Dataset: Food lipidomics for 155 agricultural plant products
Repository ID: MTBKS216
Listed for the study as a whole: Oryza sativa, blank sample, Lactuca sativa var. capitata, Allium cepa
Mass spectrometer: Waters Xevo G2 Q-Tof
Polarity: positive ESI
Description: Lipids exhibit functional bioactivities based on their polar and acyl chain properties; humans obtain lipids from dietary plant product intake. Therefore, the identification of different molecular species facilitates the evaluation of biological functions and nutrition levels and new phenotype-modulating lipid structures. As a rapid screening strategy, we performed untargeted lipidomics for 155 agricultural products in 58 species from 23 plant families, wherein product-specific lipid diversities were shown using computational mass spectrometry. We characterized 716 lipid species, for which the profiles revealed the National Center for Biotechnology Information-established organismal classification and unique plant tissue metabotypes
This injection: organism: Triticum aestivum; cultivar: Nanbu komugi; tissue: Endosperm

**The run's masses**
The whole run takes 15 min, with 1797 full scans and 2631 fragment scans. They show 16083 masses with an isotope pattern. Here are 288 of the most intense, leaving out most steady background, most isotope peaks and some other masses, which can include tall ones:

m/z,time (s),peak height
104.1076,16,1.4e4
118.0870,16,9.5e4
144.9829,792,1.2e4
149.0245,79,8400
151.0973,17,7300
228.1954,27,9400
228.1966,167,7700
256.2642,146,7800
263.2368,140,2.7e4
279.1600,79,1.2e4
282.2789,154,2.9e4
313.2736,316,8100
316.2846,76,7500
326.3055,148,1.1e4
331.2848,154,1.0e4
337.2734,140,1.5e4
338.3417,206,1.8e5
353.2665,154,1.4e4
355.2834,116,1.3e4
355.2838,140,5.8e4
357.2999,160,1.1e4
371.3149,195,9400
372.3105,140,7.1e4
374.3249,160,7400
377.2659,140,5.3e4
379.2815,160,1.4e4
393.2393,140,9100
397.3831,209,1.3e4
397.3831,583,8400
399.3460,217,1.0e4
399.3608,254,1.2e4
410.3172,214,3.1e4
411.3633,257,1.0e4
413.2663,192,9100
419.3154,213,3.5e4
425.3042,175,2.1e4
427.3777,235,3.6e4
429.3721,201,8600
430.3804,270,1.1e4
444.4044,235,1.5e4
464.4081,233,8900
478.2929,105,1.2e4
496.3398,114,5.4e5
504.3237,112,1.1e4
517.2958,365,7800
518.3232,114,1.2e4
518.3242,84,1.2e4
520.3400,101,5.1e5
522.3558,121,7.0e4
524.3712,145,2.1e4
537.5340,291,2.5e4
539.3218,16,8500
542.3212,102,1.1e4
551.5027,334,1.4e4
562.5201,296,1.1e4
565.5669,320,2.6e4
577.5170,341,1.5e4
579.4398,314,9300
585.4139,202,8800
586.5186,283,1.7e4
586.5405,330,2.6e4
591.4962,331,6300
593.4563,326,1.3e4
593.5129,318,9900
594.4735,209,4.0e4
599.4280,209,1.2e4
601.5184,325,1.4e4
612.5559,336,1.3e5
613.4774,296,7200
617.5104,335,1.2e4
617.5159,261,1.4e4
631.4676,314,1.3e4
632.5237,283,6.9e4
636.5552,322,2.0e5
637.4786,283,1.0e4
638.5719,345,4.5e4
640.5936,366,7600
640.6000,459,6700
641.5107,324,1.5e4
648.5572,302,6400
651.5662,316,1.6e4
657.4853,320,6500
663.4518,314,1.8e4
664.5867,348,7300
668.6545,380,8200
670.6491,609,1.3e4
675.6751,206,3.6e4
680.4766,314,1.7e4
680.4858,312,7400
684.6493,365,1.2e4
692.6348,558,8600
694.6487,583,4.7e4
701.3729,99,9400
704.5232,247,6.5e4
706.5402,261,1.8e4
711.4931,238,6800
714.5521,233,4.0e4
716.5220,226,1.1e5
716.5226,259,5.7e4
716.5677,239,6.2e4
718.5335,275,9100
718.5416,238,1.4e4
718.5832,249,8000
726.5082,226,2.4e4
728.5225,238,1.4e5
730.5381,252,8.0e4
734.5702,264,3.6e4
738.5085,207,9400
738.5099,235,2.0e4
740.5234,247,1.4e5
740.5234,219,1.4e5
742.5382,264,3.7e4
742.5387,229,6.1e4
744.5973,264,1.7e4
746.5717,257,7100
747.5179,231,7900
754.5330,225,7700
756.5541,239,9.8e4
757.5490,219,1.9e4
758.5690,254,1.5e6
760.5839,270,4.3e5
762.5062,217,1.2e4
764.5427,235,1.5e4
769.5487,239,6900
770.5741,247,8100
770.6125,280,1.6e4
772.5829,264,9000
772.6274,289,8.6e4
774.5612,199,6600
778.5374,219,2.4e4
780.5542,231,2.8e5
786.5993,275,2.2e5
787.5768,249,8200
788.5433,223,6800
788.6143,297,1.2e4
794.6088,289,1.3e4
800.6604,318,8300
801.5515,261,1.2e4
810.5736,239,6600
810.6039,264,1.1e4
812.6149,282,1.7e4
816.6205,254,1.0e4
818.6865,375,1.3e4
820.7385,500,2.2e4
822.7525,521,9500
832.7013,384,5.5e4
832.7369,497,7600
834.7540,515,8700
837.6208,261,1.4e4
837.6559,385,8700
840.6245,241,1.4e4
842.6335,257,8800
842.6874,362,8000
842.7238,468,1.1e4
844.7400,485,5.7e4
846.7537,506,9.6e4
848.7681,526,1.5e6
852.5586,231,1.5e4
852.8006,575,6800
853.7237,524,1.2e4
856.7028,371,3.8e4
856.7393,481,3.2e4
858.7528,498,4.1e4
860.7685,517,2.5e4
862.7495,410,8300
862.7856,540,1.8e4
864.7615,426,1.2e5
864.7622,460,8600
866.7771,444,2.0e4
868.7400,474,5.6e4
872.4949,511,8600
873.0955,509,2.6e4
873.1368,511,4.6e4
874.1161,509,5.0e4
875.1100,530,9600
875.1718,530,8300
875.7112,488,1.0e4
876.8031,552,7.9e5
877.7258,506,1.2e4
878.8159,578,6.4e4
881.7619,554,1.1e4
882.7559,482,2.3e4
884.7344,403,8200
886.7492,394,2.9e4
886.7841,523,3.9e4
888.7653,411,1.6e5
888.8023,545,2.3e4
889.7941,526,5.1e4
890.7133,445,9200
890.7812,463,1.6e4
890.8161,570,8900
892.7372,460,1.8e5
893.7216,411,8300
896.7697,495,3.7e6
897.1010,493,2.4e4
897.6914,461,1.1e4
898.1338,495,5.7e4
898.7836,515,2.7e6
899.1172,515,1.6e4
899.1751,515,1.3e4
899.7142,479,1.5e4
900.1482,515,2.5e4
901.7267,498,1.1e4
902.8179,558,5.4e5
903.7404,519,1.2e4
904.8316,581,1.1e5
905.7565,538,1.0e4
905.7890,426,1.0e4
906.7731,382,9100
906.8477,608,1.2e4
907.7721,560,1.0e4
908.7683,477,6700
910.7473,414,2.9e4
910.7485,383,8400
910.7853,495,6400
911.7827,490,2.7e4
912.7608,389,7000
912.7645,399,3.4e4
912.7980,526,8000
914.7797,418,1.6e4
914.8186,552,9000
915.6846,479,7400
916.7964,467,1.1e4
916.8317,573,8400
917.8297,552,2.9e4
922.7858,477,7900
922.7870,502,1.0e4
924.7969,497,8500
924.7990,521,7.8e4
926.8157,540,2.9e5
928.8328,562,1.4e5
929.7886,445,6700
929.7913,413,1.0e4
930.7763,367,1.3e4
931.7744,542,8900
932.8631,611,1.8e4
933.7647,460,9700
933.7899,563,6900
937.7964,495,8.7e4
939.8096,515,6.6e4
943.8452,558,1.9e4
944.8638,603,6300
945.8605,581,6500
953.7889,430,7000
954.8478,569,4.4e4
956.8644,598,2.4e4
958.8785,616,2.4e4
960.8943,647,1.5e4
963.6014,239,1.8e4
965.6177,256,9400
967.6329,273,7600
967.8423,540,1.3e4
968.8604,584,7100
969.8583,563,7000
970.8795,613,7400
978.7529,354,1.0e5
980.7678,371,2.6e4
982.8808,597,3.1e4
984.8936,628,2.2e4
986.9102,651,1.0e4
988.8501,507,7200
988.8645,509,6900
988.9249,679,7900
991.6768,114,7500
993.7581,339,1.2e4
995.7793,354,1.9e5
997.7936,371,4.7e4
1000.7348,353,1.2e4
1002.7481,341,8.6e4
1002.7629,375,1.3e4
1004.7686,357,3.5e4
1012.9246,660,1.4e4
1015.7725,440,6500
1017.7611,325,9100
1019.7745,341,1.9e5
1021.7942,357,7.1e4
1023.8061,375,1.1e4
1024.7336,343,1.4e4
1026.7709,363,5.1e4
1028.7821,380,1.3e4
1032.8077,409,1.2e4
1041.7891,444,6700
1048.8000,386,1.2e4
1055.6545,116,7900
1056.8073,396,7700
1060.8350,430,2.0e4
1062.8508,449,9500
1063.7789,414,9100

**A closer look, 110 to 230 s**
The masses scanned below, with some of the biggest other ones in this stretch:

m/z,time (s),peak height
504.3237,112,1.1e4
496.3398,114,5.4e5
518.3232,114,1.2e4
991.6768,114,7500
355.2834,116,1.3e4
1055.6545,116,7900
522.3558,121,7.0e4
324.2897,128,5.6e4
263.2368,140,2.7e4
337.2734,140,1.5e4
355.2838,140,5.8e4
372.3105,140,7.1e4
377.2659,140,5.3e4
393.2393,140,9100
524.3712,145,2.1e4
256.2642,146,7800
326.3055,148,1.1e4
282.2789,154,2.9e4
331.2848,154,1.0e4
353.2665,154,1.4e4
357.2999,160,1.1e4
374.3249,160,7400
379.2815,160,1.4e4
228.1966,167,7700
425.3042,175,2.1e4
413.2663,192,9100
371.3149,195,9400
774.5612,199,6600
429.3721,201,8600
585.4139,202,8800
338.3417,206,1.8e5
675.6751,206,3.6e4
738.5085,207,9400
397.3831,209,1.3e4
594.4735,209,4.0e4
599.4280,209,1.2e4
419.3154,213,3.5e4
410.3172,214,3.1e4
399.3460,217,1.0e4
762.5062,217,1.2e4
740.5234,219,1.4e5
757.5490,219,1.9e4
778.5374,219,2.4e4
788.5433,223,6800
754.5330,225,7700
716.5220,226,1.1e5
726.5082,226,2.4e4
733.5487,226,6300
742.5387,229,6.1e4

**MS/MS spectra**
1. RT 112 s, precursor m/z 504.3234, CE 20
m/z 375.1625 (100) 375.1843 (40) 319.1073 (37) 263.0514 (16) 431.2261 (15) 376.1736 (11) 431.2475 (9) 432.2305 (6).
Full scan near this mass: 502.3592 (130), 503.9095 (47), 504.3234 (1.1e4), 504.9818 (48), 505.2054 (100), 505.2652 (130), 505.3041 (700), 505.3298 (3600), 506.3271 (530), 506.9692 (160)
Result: Ion formula probably C29H47NO4P+. A better scan would help confirm this.

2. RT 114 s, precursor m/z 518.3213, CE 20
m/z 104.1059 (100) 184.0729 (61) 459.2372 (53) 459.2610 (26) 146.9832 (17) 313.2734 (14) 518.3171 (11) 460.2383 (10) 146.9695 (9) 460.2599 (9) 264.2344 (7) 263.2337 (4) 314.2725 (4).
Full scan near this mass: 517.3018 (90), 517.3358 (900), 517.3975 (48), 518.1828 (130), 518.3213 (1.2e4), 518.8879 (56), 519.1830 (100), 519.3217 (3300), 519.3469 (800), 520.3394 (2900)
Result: Probably PC O-16:0, C24H50NO7P, as [M+Na]+. This ion alone may not settle the call. (p = 0.77).
Peaks: m/z 518.3171 C24H50NNaO7P+ (precursor); m/z 313.2734 C19H37O3+; m/z 264.2344 C17H30NO+; m/z 263.2337 C16H32NaO+; m/z 104.1059 C5H14NO+

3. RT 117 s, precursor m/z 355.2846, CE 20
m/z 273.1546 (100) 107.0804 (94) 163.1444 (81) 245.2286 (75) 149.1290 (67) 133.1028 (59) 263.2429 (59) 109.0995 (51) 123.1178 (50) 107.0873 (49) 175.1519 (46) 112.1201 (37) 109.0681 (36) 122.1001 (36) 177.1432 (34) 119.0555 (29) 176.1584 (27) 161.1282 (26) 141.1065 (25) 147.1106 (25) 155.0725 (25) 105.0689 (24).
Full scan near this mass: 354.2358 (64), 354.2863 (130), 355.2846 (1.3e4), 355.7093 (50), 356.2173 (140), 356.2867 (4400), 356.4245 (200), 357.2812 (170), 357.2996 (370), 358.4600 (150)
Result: Ion formula probably C21H39O4+. Some main peaks are unassigned, so the spectrum may be mixed.

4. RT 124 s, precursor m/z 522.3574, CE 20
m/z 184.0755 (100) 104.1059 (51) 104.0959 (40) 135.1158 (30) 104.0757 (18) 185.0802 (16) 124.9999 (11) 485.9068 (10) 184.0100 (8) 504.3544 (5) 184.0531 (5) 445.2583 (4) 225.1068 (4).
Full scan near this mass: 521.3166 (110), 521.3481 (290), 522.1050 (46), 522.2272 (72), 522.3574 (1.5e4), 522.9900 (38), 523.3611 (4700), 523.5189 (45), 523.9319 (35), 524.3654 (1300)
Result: Composition C26H53NO7P+; not identified further. (p = 0.99). Likely class: Glycerophospholipids.
Peaks: m/z 184.0755 C12H10NO+; m/z 135.1158 C10H15+; m/z 124.9999 C2H6O4P+; m/z 104.1059 C5H14NO+

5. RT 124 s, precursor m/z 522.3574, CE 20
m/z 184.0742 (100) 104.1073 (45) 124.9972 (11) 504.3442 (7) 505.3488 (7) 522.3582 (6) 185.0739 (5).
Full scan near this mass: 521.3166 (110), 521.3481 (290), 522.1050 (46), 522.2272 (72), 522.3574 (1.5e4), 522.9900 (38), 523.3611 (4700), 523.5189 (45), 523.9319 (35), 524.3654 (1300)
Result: LPC 18:1, C26H52NO7P, [M+H]+; lysophosphatidylcholine by its class-specific fragments.
Peaks: m/z 522.3582 C26H53NO7P+ (precursor); m/z 504.3442 C26H51NO6P+ (H2O lost); m/z 104.1073 C5H14NO+

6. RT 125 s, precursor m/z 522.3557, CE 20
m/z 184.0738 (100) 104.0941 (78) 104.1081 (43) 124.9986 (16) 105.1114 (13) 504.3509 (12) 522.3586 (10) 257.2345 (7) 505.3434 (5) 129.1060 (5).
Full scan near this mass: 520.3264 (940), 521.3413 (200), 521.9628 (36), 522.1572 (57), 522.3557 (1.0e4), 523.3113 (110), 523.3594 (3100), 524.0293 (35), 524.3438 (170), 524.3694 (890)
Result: Lipid: LPC 18:1 (C26H52NO7P, [M+H]+).
Peaks: m/z 522.3586 C26H53NO7P+ (precursor); m/z 184.0738 C5H15NO4P+; m/z 124.9986 C2H6O4P+; m/z 104.1081 C5H14NO+

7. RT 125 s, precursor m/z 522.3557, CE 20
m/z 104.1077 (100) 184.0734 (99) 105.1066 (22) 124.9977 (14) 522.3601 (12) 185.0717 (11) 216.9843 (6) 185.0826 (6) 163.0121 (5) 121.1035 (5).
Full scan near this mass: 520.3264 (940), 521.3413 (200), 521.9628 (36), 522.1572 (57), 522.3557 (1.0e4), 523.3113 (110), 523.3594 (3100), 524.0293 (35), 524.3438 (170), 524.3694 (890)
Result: LPC 18:1, C26H52NO7P, [M+H]+; lysophosphatidylcholine by its class-specific fragments.
Peaks: m/z 522.3601 C26H53NO7P+ (precursor); m/z 184.0734 C5H15NO4P+; m/z 104.1077 C5H14NO+

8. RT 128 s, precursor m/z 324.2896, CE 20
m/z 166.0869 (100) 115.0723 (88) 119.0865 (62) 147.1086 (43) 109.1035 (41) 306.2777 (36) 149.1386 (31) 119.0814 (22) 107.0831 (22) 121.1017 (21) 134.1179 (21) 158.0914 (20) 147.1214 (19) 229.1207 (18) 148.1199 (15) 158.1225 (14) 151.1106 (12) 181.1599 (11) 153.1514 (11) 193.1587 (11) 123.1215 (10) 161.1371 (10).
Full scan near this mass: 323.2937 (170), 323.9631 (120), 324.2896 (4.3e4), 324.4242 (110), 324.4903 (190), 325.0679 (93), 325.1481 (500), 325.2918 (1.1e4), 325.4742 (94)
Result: Ion formula probably C20H38NO2+. Some main peaks are unassigned, so the spectrum may be mixed.

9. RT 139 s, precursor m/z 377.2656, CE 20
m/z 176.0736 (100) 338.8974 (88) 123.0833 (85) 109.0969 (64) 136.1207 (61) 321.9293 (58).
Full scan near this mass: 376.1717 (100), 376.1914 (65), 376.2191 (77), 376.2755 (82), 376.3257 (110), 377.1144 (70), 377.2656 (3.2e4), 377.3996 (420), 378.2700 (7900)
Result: Composition C21H38NaO4+; not identified further. This ion alone may not settle the call.

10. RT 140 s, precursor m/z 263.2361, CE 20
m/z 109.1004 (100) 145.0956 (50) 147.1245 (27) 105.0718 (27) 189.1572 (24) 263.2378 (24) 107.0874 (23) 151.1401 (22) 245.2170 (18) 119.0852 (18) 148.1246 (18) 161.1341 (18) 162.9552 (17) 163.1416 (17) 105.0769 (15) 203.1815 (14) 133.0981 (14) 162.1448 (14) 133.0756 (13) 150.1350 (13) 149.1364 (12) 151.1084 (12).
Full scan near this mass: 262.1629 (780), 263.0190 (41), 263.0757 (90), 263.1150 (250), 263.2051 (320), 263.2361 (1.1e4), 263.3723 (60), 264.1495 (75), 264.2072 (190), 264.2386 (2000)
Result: Ion formula probably C18H31O+. Some main peaks are unassigned, so the spectrum may be mixed.

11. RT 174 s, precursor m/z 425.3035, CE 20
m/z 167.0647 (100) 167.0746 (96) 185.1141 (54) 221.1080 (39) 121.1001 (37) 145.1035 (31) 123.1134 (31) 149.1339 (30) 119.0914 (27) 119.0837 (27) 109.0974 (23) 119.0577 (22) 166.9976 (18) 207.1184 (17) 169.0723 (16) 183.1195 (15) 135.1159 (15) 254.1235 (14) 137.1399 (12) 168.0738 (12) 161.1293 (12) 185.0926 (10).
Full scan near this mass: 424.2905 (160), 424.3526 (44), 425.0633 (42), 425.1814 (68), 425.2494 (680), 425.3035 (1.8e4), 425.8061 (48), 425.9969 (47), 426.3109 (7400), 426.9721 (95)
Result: Ion formula probably C28H41O3+. A better scan would help confirm this. Some main peaks are unassigned, so the spectrum may be mixed.

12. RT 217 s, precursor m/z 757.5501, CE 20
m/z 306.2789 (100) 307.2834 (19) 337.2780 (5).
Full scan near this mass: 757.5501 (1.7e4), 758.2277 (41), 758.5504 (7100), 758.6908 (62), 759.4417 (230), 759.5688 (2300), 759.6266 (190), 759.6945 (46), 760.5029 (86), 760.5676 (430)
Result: [M+NH4]+ of C41H74NO8P; a weak lead is LNAPE 18:2/N-18:2, CCCCCC=CCC=CCCCCCCCC(=O)NCCOP(=O)(O)OCC(O)COC(=O)CCCCCCCC=CCC=CCCCCC or something close to it. (p = 0.51).
Peaks: m/z 306.2789 C20H36NO+

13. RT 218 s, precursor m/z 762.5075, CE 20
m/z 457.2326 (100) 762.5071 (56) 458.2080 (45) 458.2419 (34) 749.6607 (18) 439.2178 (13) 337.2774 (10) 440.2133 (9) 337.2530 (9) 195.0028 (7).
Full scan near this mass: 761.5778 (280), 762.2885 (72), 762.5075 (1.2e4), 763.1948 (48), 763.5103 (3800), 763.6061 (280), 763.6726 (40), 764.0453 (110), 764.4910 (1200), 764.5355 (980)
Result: [M+Na]+ of C41H74NO8P; a weak lead is LNAPE 18:2/N-18:2, CCCCCC=CCC=CCCCCCCCC(=O)NCCOP(=O)(O)OCC(O)COC(=O)CCCCCCCC=CCC=CCCCCC or something close to it. (p = 0.63). Likely class: Glycerophospholipids. A better scan would help confirm this.
Peaks: m/z 762.5071 C41H74NNaO8P+ (precursor); m/z 458.2419 C24H38NNaO4P+; m/z 195.0028 C3H9NaO6P+

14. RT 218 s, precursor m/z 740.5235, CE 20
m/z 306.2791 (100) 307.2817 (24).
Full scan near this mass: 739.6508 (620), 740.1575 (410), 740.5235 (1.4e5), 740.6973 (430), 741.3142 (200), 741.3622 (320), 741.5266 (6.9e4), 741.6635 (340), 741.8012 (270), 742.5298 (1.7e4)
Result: Comes out with scan 12, and the two masses fit one molecule, C41H74NO8P, as [M+NH4]+ there and [M+H]+ here. Likely LNAPE 18:2/N-18:2, CCCCCC=CCC=CCCCCCCCC(=O)NCCOP(=O)(O)OCC(O)COC(=O)CCCCCCCC=CCC=CCCCCC or a close isomer (C41H74NO8P, [M+H]+). (p = 0.73). Likely class: Glycerophospholipids.
Peaks: m/z 306.2791 C20H36NO+

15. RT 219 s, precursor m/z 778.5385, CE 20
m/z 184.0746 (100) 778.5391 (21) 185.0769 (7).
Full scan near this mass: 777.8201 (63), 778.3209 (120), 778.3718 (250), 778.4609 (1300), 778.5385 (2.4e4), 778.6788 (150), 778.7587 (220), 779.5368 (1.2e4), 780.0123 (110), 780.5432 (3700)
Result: Likely formula C44H76NO8P ([M+H]+, ion C44H77NO8P+). (p = 0.81) Likely class: Glycerophospholipids.

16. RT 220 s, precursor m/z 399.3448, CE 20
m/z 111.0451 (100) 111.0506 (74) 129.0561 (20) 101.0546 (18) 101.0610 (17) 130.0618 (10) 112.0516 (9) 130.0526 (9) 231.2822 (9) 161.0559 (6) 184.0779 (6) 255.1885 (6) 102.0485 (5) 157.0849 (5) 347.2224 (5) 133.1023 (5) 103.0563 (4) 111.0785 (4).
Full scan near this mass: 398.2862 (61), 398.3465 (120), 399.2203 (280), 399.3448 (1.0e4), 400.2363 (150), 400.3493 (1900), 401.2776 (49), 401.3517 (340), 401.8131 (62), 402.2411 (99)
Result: Likely formula C24H46O4 ([M+H]+, ion C24H47O4+). A better scan would help confirm this. (p = 0.91).
Candidates for C24H46O4 [M+H]+, with the chance of each: 15% bis(7-methyloctyl) hexanedioate, CC(C)CCCCCCOC(=O)CCCCC(=O)OCCCCCCC(C)C; 3% 6-octadecoxy-6-oxohexanoic acid, CCCCCCCCCCCCCCCCCCOC(=O)CCCCC(=O)O; 82% other
Peaks: m/z 157.0849 C8H13O3+; m/z 133.1023 C10H13+; m/z 111.0451 C6H7O2+; m/z 101.0610 C5H9O2+

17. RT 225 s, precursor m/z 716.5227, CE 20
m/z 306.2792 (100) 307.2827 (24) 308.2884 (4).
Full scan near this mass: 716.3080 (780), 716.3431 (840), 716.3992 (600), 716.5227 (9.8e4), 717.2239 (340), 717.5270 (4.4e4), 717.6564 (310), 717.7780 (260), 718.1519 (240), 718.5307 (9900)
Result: [M+H]+ of C39H74NO8P; a weak lead is LNAPE 16:0/N-18:2, CCCCCC=CCC=CCCCCCCCC(=O)NCCOP(=O)(O)OCC(O)COC(=O)CCCCCCCCCCCCCCC or something close to it. (p = 0.69). Likely class: Glycerophospholipids.
Peaks: m/z 306.2792 C20H36NO+

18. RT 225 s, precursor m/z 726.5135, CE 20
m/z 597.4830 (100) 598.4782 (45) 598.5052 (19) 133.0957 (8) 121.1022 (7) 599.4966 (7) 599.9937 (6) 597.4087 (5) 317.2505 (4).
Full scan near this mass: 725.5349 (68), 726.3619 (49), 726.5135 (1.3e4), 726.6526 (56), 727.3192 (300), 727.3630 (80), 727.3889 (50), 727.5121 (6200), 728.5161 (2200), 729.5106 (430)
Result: Ion formula probably C40H73NO8P+.

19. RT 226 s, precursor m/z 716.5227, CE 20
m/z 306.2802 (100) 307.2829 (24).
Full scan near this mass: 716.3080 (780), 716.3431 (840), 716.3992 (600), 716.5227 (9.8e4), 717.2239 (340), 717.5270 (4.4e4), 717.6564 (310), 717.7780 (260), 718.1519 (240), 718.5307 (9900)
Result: [M+H]+ of C39H74NO8P; a weak lead is LNAPE 16:0/N-18:2, CCCCCC=CCC=CCCCCCCCC(=O)NCCOP(=O)(O)OCC(O)COC(=O)CCCCCCCCCCCCCCC or something close to it. (p = 0.69).
Peaks: m/z 306.2802 C20H36NO+

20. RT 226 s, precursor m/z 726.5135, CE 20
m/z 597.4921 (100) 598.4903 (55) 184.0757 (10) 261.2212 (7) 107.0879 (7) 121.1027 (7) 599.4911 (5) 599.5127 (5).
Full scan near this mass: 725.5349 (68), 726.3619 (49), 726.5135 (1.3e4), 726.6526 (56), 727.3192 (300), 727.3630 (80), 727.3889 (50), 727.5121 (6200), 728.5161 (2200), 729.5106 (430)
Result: Likely CCC=CCC=CCC=CCCCCCCCC(=O)OC(COC(=O)CCCCCCCC=CCC=CCCCCC)COP(=O)(O)OC or a close isomer (C40H69O8P, [M+NH4]+). (p = 0.76). Likely class: Glycerophospholipids.
Peaks: m/z 597.4921 C39H65O4+; m/z 261.2212 C18H29O+; m/z 184.0757 C12H10NO+

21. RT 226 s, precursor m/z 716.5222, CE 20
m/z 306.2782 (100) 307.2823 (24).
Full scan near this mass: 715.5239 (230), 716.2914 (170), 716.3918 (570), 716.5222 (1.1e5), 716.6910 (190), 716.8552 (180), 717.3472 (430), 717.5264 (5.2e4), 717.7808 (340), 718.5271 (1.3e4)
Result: [M+H]+ of C39H74NO8P; a weak lead is LNAPE 16:0/N-18:2, CCCCCC=CCC=CCCCCCCCC(=O)NCCOP(=O)(O)OCC(O)COC(=O)CCCCCCCCCCCCCCC or something close to it. (p = 0.69). Likely class: Glycerophospholipids.
Peaks: m/z 306.2782 C20H36NO+

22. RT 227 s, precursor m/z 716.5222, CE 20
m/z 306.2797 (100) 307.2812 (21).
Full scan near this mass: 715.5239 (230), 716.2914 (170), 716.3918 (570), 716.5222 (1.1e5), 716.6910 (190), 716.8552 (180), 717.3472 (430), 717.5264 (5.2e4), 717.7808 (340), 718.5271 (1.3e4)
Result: [M+H]+ of C39H74NO8P; a weak lead is LNAPE 16:0/N-18:2, CCCCCC=CCC=CCCCCCCCC(=O)NCCOP(=O)(O)OCC(O)COC(=O)CCCCCCCCCCCCCCC or something close to it. (p = 0.69). Likely class: Glycerophospholipids.
Peaks: m/z 306.2797 C20H36NO+

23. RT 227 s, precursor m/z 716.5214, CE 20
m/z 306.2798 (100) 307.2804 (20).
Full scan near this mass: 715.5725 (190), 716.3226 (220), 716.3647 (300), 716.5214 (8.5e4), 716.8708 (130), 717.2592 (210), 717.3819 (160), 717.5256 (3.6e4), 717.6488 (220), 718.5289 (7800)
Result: [M+H]+ of C39H74NO8P; a weak lead is LNAPE 16:0/N-18:2, CCCCCC=CCC=CCCCCCCCC(=O)NCCOP(=O)(O)OCC(O)COC(=O)CCCCCCCCCCCCCCC or something close to it. (p = 0.69). Likely class: Glycerophospholipids.
Peaks: m/z 306.2798 C20H36NO+

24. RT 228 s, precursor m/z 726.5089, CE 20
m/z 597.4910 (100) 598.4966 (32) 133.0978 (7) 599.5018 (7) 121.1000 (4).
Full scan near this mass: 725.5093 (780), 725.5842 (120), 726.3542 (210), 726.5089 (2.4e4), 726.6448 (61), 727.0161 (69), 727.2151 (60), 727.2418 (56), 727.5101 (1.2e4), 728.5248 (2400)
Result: [M+NH4]+ of C40H69O8P; a weak lead is CCC=CCC=CCC=CCCCCCCCC(=O)OC(COC(=O)CCCCCCCC=CCC=CCCCCC)COP(=O)(O)OC or something close to it. (p = 0.63). Likely class: Glycerophospholipids.
Peaks: m/z 597.4910 C39H65O4+; m/z 121.1000 C9H13+

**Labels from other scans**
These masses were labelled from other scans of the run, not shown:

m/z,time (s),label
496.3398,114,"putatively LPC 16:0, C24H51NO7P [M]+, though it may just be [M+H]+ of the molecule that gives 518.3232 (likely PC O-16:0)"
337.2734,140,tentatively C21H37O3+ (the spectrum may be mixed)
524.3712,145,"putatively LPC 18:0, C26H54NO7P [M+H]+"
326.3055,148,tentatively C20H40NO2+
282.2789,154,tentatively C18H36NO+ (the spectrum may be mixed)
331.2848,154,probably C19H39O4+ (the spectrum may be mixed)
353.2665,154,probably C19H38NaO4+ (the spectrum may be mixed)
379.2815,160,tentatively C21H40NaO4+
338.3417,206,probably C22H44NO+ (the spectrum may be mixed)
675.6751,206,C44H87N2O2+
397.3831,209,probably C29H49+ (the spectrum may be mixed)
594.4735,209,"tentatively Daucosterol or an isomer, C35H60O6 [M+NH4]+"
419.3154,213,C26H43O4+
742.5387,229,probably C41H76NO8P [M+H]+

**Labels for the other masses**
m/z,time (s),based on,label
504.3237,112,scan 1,tentatively C29H47NO4P+
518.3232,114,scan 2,"likely PC O-16:0, C24H50NO7P [M+Na]+"
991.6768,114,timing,probably [2M+H]+ of the molecule that gives 518.3232 (likely PC O-16:0)
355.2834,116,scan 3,tentatively C21H39O4+ (the spectrum may be mixed)
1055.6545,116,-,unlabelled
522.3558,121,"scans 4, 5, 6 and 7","LPC 18:1, C26H52NO7P [M+H]+"
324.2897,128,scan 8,tentatively C20H38NO2+ (the spectrum may be mixed)
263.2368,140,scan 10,tentatively C18H31O+ (the spectrum may be mixed)
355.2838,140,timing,probably [M+H]+ of the molecule that gives 377.2659 (C21H38O4)
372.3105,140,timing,probably [M+NH4]+ of the molecule that gives 377.2659 (C21H38O4)
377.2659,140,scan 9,"probably C21H38NaO4+, which with 355.2838, 372.3105 and 393.2393 fits [M+Na]+ of C21H38O4"
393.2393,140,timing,probably [M+K]+ of the molecule that gives 377.2659 (C21H38O4)
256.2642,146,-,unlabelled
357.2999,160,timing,probably [M+H]+ of the molecule that gives 379.2815 (tentatively C21H40O4)
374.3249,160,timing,probably [M+NH4]+ of the molecule that gives 379.2815 (tentatively C21H40O4)
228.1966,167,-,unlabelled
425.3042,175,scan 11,tentatively C28H41O3+ (the spectrum may be mixed)
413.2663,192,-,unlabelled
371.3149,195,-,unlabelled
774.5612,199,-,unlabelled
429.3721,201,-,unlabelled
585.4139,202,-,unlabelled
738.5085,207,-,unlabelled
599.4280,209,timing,probably [M+Na]+ of the molecule that gives 594.4735 (tentatively Daucosterol or an isomer)
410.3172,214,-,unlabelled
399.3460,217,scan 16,probably C24H46O4 [M+H]+
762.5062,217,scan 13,"tentatively LNAPE 18:2/N-18:2 or an isomer, C41H74NO8P [M+Na]+"
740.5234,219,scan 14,"likely LNAPE 18:2/N-18:2 or an isomer, C41H74NO8P [M+H]+"
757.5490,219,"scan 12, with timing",probably [M+NH4]+ of the molecule that gives 740.5234 (likely LNAPE 18:2/N-18:2 or an isomer)
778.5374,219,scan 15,probably C44H76NO8P [M+H]+
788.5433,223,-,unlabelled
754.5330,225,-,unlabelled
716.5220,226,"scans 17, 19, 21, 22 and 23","tentatively LNAPE 16:0/N-18:2 or an isomer, C39H74NO8P [M+H]+"
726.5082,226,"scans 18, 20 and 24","likely CCC=CCC=CCC=CCCCCCCCC(=O)OC(COC(=O)CCCCCCCC=CCC=CCCCCC)COP(=O)(O)OC or an isomer, C40H69O8P [M+NH4]+"
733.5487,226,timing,probably [M+NH4]+ of the molecule that gives 716.5220 (tentatively LNAPE 16:0/N-18:2 or an isomer)

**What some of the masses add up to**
- At 114 s, 2 masses probably come from one molecule, likely PC O-16:0 (C24H50NO7P): 518.3232 [M+Na]+ and 991.6768 [2M+H]+.
- At 140 s, 4 masses probably come from one molecule, C21H38O4: 377.2659 [M+Na]+, 355.2838 [M+H]+, 372.3105 [M+NH4]+ and 393.2393 [M+K]+.
- At 160 s, 3 masses probably come from one molecule, C21H40O4: 379.2815 [M+Na]+, 357.2999 [M+H]+ and 374.3249 [M+NH4]+.
- At 209 s, 2 masses probably come from one molecule, tentatively Daucosterol or an isomer (C35H60O6): 594.4735 [M+NH4]+ and 599.4280 [M+Na]+.
- At 219 s, 2 masses probably come from one molecule, likely LNAPE 18:2/N-18:2 or an isomer (C41H74NO8P): 740.5234 [M+H]+ and 757.5490 [M+NH4]+.
- At 226 s, 2 masses probably come from one molecule, tentatively LNAPE 16:0/N-18:2 or an isomer (C39H74NO8P): 716.5220 [M+H]+ and 733.5487 [M+NH4]+.